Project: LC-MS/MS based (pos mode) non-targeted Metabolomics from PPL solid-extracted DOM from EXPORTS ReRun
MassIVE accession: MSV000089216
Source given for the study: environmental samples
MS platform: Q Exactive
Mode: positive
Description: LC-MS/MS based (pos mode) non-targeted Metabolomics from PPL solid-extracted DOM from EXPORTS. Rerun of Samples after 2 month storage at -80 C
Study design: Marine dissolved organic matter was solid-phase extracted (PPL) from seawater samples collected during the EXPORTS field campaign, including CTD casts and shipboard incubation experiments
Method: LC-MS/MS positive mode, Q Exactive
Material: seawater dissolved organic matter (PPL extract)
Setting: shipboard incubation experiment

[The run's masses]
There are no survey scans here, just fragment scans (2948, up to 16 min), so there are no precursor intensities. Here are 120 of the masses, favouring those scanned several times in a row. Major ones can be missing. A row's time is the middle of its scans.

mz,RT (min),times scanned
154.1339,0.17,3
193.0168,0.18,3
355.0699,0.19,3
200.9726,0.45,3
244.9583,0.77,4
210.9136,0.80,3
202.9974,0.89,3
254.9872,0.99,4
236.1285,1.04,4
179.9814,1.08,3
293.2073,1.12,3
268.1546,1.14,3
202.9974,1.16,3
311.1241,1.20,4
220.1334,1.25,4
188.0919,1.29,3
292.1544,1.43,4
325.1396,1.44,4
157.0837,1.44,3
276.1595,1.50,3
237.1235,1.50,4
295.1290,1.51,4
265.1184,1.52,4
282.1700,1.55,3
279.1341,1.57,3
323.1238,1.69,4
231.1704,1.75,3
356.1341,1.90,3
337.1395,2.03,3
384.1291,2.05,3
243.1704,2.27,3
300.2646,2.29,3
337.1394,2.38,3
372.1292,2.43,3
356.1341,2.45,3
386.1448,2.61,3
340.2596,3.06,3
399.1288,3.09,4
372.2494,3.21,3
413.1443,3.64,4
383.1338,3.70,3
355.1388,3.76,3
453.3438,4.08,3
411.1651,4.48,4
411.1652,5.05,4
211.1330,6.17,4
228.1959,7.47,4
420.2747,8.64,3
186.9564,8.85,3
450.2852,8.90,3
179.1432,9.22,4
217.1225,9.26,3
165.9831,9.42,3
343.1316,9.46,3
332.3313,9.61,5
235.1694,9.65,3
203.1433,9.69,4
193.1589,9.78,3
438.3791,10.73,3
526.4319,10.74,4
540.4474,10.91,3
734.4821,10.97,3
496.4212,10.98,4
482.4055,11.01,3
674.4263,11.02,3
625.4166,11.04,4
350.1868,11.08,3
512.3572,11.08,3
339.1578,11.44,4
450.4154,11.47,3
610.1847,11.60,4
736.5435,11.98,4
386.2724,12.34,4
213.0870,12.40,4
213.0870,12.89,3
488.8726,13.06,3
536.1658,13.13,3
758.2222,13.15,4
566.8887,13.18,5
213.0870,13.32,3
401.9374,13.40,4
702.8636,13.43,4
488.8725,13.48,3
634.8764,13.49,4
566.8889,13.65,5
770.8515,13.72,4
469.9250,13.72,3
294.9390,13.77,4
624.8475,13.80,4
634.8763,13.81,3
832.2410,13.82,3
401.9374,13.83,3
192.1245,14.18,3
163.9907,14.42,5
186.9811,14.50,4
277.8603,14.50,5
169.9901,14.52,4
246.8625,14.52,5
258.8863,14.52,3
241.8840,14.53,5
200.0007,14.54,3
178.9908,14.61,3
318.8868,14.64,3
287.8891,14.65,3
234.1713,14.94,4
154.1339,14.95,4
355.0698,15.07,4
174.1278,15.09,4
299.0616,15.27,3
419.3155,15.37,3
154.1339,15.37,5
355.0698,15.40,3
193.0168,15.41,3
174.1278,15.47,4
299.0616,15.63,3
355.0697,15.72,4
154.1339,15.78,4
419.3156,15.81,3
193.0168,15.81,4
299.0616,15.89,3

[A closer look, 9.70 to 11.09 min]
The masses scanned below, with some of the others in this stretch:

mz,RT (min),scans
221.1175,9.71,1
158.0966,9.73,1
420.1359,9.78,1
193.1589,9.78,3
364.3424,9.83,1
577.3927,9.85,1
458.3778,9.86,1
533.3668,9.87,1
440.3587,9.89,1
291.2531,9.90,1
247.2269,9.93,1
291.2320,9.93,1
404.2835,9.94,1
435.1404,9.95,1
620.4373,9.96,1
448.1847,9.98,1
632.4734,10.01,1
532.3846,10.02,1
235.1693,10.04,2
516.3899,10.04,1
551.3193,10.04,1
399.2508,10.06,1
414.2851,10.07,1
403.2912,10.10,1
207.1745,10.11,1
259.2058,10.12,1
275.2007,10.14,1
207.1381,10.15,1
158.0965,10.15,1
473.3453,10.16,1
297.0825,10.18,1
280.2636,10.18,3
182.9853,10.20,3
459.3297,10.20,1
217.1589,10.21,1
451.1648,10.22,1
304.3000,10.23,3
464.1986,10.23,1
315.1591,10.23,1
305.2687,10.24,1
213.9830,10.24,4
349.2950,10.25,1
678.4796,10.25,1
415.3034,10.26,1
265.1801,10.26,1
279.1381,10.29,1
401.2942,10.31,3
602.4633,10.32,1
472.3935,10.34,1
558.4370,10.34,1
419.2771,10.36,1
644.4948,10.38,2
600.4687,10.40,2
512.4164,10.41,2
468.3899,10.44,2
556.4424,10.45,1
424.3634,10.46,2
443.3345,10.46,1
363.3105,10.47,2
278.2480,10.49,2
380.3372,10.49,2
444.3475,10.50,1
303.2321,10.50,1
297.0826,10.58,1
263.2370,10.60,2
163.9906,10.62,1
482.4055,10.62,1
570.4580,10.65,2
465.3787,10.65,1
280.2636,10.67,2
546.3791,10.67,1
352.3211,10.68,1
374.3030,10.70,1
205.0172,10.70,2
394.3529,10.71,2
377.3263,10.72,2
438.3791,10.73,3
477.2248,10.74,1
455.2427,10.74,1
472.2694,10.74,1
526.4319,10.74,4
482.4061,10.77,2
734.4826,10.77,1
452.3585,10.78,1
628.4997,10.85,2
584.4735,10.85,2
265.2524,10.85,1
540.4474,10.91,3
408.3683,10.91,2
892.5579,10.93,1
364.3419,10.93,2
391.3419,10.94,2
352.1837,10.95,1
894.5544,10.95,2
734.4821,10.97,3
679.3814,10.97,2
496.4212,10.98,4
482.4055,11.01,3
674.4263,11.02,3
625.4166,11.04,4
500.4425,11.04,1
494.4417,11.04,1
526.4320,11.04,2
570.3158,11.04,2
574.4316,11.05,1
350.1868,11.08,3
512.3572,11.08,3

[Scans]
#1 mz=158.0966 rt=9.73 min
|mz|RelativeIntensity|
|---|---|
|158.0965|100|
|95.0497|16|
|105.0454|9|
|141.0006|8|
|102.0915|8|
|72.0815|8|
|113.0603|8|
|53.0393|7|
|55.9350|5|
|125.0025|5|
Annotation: Unknown.

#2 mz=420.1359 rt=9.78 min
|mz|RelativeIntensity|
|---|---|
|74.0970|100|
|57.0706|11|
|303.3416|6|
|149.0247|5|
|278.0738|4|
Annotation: Formula candidates: C25H23ClNO3+, score 0.10. By mass alone: 74.0970 C4H12N+.

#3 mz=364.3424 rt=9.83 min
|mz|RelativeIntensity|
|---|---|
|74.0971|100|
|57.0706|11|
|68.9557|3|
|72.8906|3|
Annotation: Tentative composition C20H46NO4+. (p = 0.56).
Peak formulas, by exact mass: 74.0971 C4H12N+; 57.0706 C4H9+

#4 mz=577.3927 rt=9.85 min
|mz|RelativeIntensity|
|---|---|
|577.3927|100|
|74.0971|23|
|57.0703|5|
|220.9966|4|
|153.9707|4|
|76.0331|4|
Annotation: Composition C28H58NaO10+; not identified further. This ion alone may not settle the call.

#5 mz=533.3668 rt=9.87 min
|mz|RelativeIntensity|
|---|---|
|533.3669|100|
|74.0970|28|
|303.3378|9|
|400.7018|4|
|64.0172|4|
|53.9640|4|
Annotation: Tentative composition C26H54NaO9+. This ion alone may not settle the call.

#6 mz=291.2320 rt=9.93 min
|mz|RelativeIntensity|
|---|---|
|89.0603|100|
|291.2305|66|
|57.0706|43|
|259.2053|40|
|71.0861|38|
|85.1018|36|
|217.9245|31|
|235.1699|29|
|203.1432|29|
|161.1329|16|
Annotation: Precursor loses CH4O to 259.2053, C4H8 to 235.1699. By mass alone: 161.1329 C12H17+, 89.0603 C4H9O2+, 85.1018 C6H13+, 71.0861 C5H11+.

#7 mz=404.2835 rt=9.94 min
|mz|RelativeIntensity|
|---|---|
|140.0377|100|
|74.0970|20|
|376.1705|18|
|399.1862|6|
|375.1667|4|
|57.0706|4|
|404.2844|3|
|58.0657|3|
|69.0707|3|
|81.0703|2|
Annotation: C21H42NO4S+; most likely C21H41NO4S as [M+H]+. No structure assigned. (p = 0.79).
Peak formulas, by exact mass: 404.2844 C21H42NO4S+ precursor; 140.0377 C3H10NO3S+; 74.0970 C4H12N+
Structure candidates for C21H41NO4S [M+H]+, most likely first: 2-[methyl-[(Z)-octadec-9-enoyl]amino]ethanesulfonic acid, CCCCCCCCC=CCCCCCCCC(=O)N(C)CCS(=O)(=O)O, p=50%; not listed, p=50%

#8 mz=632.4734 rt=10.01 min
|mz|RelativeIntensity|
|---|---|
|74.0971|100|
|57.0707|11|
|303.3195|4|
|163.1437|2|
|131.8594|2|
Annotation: Formula candidates: C34H66NO9+, score 0.33. By mass alone: 74.0971 C4H12N+.

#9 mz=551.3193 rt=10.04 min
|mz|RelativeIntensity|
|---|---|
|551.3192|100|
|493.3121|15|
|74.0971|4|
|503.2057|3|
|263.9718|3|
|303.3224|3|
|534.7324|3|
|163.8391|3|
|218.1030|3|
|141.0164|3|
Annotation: Composition C28H48NaO9+; not identified further. This ion alone may not settle the call.

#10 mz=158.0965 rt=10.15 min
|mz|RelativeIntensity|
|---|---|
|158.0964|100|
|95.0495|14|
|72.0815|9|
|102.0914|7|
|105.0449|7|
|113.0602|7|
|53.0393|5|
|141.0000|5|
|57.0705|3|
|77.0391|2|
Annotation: By mass alone: 77.0391 C6H5+, 57.0705 C4H9+.

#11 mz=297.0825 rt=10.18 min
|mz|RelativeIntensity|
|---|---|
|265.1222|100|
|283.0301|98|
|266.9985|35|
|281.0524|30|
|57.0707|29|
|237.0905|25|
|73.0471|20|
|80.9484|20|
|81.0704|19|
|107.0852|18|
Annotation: By mass alone: 81.0704 C6H9+.

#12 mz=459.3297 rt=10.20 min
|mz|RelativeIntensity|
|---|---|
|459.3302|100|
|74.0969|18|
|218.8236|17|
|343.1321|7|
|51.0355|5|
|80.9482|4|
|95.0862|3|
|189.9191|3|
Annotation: By mass alone: 95.0862 C7H11+, 74.0969 C4H12N+.

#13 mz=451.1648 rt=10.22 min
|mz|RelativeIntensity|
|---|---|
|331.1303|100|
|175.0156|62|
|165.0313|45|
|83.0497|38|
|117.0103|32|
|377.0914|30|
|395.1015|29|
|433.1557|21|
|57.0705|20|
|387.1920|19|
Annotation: Tentative composition C19H33O8P2+. (p = 0.61).
Peak formulas, by exact mass: 433.1557 C19H31O7P2+ (H2O lost); 175.0156 C6H8O4P+; 165.0313 C5H10O4P+; 83.0497 C5H7O+; 57.0705 C4H9+

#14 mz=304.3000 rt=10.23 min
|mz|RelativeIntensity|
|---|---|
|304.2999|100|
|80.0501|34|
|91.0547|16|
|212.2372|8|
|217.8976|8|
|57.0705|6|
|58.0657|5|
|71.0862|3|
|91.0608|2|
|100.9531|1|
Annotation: Tentatively Benzododecinium, CCCCCCCCCCCC[N+](C)(C)Cc1ccccc1 or a related isomer (C21H38N, [M]+). (p = 0.69).
Peak formulas, by exact mass: 304.2999 C21H38N+ precursor; 212.2372 C14H30N+ (C7H8 lost); 91.0547 C7H7+; 80.0501 C5H6N+; 71.0862 C5H11+; 58.0657 C3H8N+; 57.0705 C4H9+

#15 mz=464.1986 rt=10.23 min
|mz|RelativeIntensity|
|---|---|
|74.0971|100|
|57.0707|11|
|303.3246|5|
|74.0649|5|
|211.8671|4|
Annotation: Formula candidates: C27H31NO4P+, score 0.50. The first would be C27H30NO4P as [M+H]+. Assuming C27H31NO4P+: assigned product ions: 74.0971 C4H12N+, 57.0707 C4H9+.

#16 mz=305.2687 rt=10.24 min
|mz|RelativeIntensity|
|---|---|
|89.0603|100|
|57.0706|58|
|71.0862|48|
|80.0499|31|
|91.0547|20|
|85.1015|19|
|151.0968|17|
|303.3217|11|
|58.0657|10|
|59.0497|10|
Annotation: Tentatively 2-[2-(2-undecoxyethoxy)ethoxy]ethanol, CCCCCCCCCCCOCCOCCOCCO or a related isomer (C17H36O4, [M+H]+). (p = 0.62). Class: Organooxygen compounds.
Peak formulas, by exact mass: 151.0968 C6H15O4+ (C11H22 lost); 91.0547 C7H7+; 85.1015 C6H13+; 71.0862 C5H11+; 59.0497 C3H7O+; 57.0706 C4H9+

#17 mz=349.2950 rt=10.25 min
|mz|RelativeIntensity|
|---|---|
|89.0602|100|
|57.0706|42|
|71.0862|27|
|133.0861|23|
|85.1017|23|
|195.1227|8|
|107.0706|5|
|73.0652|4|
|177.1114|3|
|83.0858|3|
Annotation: Likely 2-[2-[2-(2-undecoxyethoxy)ethoxy]ethoxy]ethanol, CCCCCCCCCCCOCCOCCOCCOCCO or a close isomer (C19H40O5, [M+H]+). (p = 0.72). Class: Organooxygen compounds.
Peak formulas, by exact mass: 195.1227 C8H19O5+ (C11H22 lost); 107.0706 C4H11O3+; 85.1017 C6H13+; 71.0862 C5H11+; 57.0706 C4H9+

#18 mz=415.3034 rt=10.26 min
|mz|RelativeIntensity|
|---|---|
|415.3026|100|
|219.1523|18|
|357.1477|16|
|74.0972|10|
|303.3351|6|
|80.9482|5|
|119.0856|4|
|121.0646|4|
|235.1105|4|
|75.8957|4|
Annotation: Tentative composition C21H44NaO6+. This ion alone may not settle the call.

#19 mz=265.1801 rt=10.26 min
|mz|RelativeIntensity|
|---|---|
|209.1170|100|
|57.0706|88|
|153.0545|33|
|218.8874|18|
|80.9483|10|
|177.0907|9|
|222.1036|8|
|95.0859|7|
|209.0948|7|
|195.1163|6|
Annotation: Tentatively Methyl 3,5-di-tert-butyl-4-hydroxybenzoate, COC(=O)c1cc(C(C)(C)C)c(O)c(C(C)(C)C)c1 (C16H24O3, [M+H]+). (p = 0.50). Class: Benzene and substituted derivatives.
Peak formulas, by exact mass: 209.1170 C12H17O3+ (C4H8 lost); 177.0907 C11H13O2+ (C5H12O lost); 153.0545 C8H9O3+ (C8H16 lost); 95.0859 C7H11+ (C9H14O3 lost); 57.0706 C4H9+
Structure candidates for C16H24O3 [M+H]+, most likely first: Methyl 3,5-di-tert-butyl-4-hydroxybenzoate, COC(=O)c1cc(C(C)(C)C)c(O)c(C(C)(C)C)c1, p=50%; not listed, p=50%

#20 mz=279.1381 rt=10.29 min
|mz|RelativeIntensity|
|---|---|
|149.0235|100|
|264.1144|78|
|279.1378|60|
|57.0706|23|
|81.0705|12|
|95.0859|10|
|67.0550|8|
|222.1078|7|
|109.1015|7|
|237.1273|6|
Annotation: Composition C19H19O2+; not identified further. (p = 1.00).
Peak formulas, by exact mass: 279.1378 C19H19O2+ precursor; 264.1144 C18H16O2+•; 237.1273 C17H17O+ (C2H2O lost); 109.1015 C8H13+ (C11H6O2 lost); 95.0859 C7H11+ (C12H8O2 lost); 81.0705 C6H9+ (C13H10O2 lost); 67.0550 C5H7+; 57.0706 C4H9+

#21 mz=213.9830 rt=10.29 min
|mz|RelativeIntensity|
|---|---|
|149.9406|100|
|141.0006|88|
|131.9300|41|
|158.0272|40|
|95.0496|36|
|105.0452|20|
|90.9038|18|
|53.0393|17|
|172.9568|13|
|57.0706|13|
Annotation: Reads as inorganic or metal-containing ion. A better scan would help confirm this. (p = 0.78)

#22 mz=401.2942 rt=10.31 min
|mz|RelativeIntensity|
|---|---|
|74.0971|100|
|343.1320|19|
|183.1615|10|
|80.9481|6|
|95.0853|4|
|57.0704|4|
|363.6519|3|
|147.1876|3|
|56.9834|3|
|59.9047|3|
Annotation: Formula candidates: C28H37N2+, score 0.09. By mass alone: 74.0971 C4H12N+.

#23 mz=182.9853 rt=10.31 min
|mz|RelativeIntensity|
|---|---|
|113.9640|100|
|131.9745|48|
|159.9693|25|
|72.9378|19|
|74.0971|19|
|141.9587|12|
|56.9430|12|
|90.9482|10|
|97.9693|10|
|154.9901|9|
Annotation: Reads as inorganic or metal-containing ion. (p = 0.80)

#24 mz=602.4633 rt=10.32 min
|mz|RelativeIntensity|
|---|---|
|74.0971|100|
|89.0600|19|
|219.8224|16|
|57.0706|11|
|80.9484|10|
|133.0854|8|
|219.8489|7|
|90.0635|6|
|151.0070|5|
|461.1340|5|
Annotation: Formula candidates: C33H64NO8+, score 0.23. By mass alone: 89.0600 C4H9O2+, 74.0971 C4H12N+.

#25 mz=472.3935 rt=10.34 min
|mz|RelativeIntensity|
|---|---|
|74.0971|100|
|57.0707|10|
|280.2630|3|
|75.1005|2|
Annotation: Formula candidates: C34H50N+, score 0.65. Assuming C34H50N+: assigned ions: 74.0971 C4H12N+, 57.0707 C4H9+.

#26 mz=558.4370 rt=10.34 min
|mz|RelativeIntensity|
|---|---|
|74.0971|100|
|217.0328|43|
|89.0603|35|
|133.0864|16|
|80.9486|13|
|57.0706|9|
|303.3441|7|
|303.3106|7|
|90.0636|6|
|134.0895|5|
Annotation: By mass alone: 133.0864 C6H13O3+, 89.0603 C4H9O2+, 74.0971 C4H12N+.

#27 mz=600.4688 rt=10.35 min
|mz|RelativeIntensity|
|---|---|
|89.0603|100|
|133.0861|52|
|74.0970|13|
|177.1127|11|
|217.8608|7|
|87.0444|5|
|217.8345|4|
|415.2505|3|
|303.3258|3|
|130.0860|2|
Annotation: Likely Polidocanol, CCCCCCCCCCCCOCCOCCOCCOCCOCCOCCOCCOCCOCCO or a close isomer (C30H62O10, [M+NH4]+). (p = 0.87). Class: Organooxygen compounds.
Peak formulas, by exact mass: 177.1127 C8H17O4+; 133.0861 C6H13O3+; 89.0603 C4H9O2+; 87.0444 C4H7O2+

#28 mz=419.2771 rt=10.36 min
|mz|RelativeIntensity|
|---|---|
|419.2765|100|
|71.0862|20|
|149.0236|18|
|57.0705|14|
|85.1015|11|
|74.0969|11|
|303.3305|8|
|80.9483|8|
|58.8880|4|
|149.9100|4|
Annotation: By mass alone: 85.1015 C6H13+, 74.0969 C4H12N+, 71.0862 C5H11+, 57.0705 C4H9+.

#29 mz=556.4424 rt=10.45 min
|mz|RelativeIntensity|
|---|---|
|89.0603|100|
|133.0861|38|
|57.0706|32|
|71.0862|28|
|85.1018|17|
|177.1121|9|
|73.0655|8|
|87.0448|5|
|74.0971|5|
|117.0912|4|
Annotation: Likely Octaethylene glycol monododecyl ether, CCCCCCCCCCCCOCCOCCOCCOCCOCCOCCOCCOCCO or a close isomer (C28H58O9, [M+NH4]+). (p = 0.74). Class: Organooxygen compounds.
Peak formulas, by exact mass: 177.1121 C8H17O4+; 133.0861 C6H13O3+; 89.0603 C4H9O2+; 87.0448 C4H7O2+; 85.1018 C6H13+; 73.0655 C4H9O+; 71.0862 C5H11+; 57.0706 C4H9+

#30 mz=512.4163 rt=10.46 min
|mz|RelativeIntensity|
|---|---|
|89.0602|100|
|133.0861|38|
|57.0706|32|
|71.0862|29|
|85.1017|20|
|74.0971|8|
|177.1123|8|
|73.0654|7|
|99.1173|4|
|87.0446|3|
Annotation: Tentatively Dodecylheptaglycol, CCCCCCCCCCCCOCCOCCOCCOCCOCCOCCOCCO or a related isomer (C26H54O8, [M+NH4]+). (p = 0.53). Class: Organooxygen compounds.
Peak formulas, by exact mass: 177.1123 C8H17O4+; 133.0861 C6H13O3+; 89.0602 C4H9O2+; 85.1017 C6H13+; 73.0654 C4H9O+; 71.0862 C5H11+; 57.0706 C4H9+

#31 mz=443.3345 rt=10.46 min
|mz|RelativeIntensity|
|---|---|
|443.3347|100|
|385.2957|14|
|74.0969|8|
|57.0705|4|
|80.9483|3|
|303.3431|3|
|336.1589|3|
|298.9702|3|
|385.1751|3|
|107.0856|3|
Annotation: Tentative composition C23H48NaO6+. This ion alone may not settle the call.

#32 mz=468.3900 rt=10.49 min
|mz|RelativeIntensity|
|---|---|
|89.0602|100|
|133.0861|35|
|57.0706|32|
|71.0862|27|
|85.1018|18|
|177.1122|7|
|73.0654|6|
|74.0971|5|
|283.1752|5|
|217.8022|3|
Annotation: Tentatively Hexaethylene glycol monododecyl ether, CCCCCCCCCCCCOCCOCCOCCOCCOCCOCCO or a related isomer (C24H50O7, [M+NH4]+). (p = 0.56). Class: Organooxygen compounds.
Peak formulas, by exact mass: 283.1752 C12H27O7+ (C12H27N lost); 85.1018 C6H13+; 73.0654 C4H9O+; 71.0862 C5H11+; 57.0706 C4H9+

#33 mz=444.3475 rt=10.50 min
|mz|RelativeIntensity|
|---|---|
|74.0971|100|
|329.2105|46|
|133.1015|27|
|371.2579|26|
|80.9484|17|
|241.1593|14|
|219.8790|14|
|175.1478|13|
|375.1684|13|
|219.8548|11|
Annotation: By mass alone: 133.1015 C10H13+, 74.0971 C4H12N+.

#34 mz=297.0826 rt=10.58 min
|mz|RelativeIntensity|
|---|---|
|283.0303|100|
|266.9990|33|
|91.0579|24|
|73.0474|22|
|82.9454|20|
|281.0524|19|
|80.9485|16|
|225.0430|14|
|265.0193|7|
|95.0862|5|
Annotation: Reads as iron adduct ion (FeC10H25O4S+). (p = 0.68)

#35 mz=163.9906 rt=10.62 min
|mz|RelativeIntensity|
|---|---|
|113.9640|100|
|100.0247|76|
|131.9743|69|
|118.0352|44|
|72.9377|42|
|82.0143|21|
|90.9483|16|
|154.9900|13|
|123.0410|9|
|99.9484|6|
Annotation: Reads as iron adduct ion (FeC5H6N3+). (p = 0.90)

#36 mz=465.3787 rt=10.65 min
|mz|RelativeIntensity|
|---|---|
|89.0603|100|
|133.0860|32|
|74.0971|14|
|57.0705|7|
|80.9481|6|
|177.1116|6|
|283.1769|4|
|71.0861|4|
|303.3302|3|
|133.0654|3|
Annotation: Tentatively CCCCCCCCCCCCCOCCOCCOCCOCCOCCOCCO or a related isomer (C25H52O7, [M+H]+). (p = 0.50). Class: Organooxygen compounds.
Peak formulas, by exact mass: 283.1769 C12H27O7+ (C13H26 lost); 57.0705 C4H9+

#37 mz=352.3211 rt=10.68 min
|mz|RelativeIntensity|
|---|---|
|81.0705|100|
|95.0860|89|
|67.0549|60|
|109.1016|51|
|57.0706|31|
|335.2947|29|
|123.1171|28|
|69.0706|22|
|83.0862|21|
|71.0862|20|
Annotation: Tentatively the lipid FA 22:3 (C22H38O2, [M+NH4]+). (p = 0.51).
Peak formulas, by exact mass: 335.2947 C22H39O2+ (NH3 lost); 123.1171 C9H15+; 109.1016 C8H13+; 95.0860 C7H11+; 83.0862 C6H11+; 81.0705 C6H9+; 71.0862 C5H11+; 69.0706 C5H9+; 67.0549 C5H7+; 57.0706 C4H9+

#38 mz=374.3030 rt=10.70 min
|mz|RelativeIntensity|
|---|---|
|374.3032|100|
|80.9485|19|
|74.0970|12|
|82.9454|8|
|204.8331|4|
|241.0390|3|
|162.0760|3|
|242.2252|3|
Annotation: Composition C22H41NNaO2+; not identified further. This ion alone may not settle the call.

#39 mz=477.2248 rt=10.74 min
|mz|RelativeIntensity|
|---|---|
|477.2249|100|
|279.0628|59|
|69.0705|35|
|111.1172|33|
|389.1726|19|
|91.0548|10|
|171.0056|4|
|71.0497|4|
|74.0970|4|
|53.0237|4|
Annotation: Tentatively CC(C)C(=O)OCC(C)(C)C(OC(=O)c1ccccc1C(=O)OCc1ccccc1)C(C)C or a related isomer (C27H34O6, [M+Na]+). (p = 0.52). Class: Benzene and substituted derivatives.
Peak formulas, by exact mass: 477.2249 C27H34NaO6+ precursor; 389.1726 C23H26NaO4+ (C4H8O2 lost); 279.0628 C15H12NaO4+ (C12H22O2 lost); 111.1172 C8H15+; 91.0548 C7H7+; 71.0497 C4H7O+; 69.0705 C5H9+

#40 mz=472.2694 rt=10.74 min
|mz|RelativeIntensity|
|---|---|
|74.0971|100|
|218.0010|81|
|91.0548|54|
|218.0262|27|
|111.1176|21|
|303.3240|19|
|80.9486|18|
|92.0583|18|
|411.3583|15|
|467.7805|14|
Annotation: Elutes with scan 39, and together they fit one molecule, C27H34O6, as [M+Na]+ there and [M+NH4]+ here. The ion is then C27H38NO6+.

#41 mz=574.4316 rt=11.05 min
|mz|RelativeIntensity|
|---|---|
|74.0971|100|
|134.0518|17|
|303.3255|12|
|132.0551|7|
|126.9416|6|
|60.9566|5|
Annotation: Formula candidates: C31H60NO8+, score 0.14. By mass alone: 74.0971 C4H12N+.

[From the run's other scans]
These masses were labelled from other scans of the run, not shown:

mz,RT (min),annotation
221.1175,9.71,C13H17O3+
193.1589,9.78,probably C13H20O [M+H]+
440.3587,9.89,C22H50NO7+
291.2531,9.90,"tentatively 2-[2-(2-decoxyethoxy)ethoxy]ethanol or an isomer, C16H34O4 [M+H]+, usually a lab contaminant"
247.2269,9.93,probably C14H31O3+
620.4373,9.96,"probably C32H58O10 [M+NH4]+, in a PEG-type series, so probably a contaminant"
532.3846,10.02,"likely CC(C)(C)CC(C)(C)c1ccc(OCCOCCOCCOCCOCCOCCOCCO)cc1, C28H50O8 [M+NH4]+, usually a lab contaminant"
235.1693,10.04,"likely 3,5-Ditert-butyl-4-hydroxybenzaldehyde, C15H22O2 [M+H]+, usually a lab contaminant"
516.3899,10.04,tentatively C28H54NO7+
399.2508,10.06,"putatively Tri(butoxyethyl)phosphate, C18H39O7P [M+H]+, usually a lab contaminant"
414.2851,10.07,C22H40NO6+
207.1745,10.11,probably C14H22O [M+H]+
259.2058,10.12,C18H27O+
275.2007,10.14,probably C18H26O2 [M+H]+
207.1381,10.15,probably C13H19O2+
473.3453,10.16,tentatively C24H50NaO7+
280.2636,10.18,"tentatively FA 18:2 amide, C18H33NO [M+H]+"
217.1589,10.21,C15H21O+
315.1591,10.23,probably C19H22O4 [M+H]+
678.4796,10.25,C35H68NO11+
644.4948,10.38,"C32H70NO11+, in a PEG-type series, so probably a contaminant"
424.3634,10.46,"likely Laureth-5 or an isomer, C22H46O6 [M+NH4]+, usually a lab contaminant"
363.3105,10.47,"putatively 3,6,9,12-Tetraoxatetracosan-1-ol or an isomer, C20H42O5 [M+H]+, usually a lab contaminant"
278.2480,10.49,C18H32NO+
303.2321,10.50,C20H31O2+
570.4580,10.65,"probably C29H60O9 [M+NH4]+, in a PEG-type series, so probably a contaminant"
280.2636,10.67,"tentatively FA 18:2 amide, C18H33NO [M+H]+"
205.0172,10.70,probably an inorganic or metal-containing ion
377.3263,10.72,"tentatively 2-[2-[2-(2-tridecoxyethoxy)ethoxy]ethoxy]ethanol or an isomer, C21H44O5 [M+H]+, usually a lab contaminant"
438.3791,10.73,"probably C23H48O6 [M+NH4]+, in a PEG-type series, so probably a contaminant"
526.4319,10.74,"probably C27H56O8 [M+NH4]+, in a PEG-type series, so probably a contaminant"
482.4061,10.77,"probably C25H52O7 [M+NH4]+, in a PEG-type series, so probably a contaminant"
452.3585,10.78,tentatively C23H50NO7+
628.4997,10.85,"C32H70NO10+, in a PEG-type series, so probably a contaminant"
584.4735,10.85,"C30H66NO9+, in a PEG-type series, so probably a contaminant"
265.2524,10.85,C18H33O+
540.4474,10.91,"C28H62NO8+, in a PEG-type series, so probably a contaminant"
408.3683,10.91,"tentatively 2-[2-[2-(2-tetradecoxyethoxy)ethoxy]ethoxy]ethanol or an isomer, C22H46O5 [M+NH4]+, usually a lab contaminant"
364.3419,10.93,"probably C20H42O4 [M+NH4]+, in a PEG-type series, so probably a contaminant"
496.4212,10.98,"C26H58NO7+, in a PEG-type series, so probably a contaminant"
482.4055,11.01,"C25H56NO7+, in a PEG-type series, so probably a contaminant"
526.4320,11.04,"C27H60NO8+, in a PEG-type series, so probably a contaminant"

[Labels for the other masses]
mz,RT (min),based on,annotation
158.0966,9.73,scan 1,no label
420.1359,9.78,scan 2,no label
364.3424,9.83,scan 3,tentatively C20H46NO4+
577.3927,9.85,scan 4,probably C28H58NaO10+
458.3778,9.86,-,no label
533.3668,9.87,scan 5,tentatively C26H54NaO9+
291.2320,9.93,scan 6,no label
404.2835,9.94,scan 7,probably C21H41NO4S [M+H]+
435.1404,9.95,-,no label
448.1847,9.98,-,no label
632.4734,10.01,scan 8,no label
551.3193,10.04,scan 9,probably C28H48NaO9+
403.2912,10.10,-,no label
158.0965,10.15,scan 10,no label
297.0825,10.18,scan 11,no label
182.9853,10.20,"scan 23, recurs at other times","probably an inorganic or metal-containing ion (perhaps background, or a peak's tail)"
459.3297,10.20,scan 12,no label
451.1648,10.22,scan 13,tentatively C19H33O8P2+
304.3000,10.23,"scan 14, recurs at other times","tentatively Benzododecinium or an isomer, C21H38N [M]+, usually a lab contaminant (perhaps background, or a peak's tail)"
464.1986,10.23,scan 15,no label
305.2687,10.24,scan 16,"tentatively 2-[2-(2-undecoxyethoxy)ethoxy]ethanol or an isomer, C17H36O4 [M+H]+, usually a lab contaminant"
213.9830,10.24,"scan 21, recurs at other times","probably an inorganic or metal-containing ion (perhaps background, or a peak's tail)"
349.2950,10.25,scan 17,"likely 2-[2-[2-(2-undecoxyethoxy)ethoxy]ethoxy]ethanol or an isomer, C19H40O5 [M+H]+, usually a lab contaminant"
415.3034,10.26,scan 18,tentatively C21H44NaO6+
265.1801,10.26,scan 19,"tentatively Methyl 3,5-di-tert-butyl-4-hydroxybenzoate, C16H24O3 [M+H]+, usually a lab contaminant"
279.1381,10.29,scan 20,C19H19O2+
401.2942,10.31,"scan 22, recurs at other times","no label (perhaps background, or a peak's tail)"
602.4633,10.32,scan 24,no label
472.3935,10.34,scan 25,no label
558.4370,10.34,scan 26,no label
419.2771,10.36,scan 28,no label
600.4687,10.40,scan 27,"likely Polidocanol or an isomer, C30H62O10 [M+NH4]+, usually a lab contaminant"
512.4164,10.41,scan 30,"tentatively Dodecylheptaglycol or an isomer, C26H54O8 [M+NH4]+, usually a lab contaminant"
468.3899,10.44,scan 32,"tentatively Hexaethylene glycol monododecyl ether or an isomer, C24H50O7 [M+NH4]+, usually a lab contaminant"
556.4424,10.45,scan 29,"likely Octaethylene glycol monododecyl ether or an isomer, C28H58O9 [M+NH4]+, usually a lab contaminant"
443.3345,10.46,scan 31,tentatively C23H48NaO6+
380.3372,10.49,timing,"probably [M+NH4]+ of the molecule that gives 363.3105 (putatively 3,6,9,12-Tetraoxatetracosan-1-ol or an isomer), usually a lab contaminant"
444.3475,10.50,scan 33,no label
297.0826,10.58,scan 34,probably an iron adduct ion
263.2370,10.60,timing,probably [M+H-NH3]+ of the molecule that gives 280.2636 (tentatively FA 18:2 amide)
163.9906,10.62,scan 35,probably an iron adduct ion
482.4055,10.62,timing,"probably [M+NH4]+ of the molecule that gives 465.3787 (tentatively CCCCCCCCCCCCCOCCOCCOCCOCCOCCOCCO or an isomer), usually a lab contaminant"
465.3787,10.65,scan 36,"tentatively CCCCCCCCCCCCCOCCOCCOCCOCCOCCOCCO or an isomer, C25H52O7 [M+H]+, usually a lab contaminant"
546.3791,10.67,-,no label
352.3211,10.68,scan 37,"tentatively FA 22:3, C22H38O2 [M+NH4]+"
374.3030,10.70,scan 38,probably C22H41NNaO2+
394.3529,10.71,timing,"probably [M+NH4]+ of the molecule that gives 377.3263 (C21H44O5), usually a lab contaminant"
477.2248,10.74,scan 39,"tentatively CC(C)C(=O)OCC(C)(C)C(OC(=O)c1ccccc1C(=O)OCc1ccccc1)C(C)C or an isomer, C27H34O6 [M+Na]+, usually a lab contaminant"
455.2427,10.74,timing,"probably [M+H]+ of the molecule that gives 477.2248 (C27H34O6), usually a lab contaminant"
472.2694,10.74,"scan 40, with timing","probably [M+NH4]+ of the molecule that gives 477.2248 (C27H34O6), usually a lab contaminant"
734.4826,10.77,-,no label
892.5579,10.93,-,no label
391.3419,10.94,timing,"probably [M+H]+ of the molecule that gives 408.3683 (C22H46O5), usually a lab contaminant"
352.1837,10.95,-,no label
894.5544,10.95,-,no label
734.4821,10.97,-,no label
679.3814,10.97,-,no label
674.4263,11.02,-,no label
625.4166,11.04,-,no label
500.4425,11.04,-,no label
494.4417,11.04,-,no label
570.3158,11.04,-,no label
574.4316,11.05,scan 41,no label
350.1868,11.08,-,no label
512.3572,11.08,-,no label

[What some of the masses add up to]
- At 10.47 min, 2 masses probably come from one molecule, putatively 3,6,9,12-Tetraoxatetracosan-1-ol or an isomer (C20H42O5), usually a lab contaminant: 363.3105 [M+H]+ and 380.3372 [M+NH4]+.
- At 10.65 min, 2 masses probably come from one molecule, tentatively CCCCCCCCCCCCCOCCOCCOCCOCCOCCOCCO or an isomer (C25H52O7), usually a lab contaminant: 465.3787 [M+H]+ and 482.4055 [M+NH4]+.
- At 10.67 min, 2 masses probably come from one molecule, tentatively FA 18:2 amide (C18H33NO): 280.2636 [M+H]+ and 263.2370 [M+H-NH3]+.
- At 10.72 min, 2 masses probably come from one molecule, tentatively 2-[2-[2-(2-tridecoxyethoxy)ethoxy]ethoxy]ethanol or an isomer (C21H44O5), usually a lab contaminant: 377.3263 [M+H]+ and 394.3529 [M+NH4]+.
- At 10.74 min, 3 masses probably come from one molecule, tentatively CC(C)C(=O)OCC(C)(C)C(OC(=O)c1ccccc1C(=O)OCc1ccccc1)C(C)C or an isomer (C27H34O6), usually a lab contaminant: 477.2248 [M+Na]+, 455.2427 [M+H]+ and 472.2694 [M+NH4]+.
- At 10.91 min, 2 masses probably come from one molecule, tentatively 2-[2-[2-(2-tetradecoxyethoxy)ethoxy]ethoxy]ethanol or an isomer (C22H46O5), usually a lab contaminant: 408.3683 [M+NH4]+ and 391.3419 [M+H]+.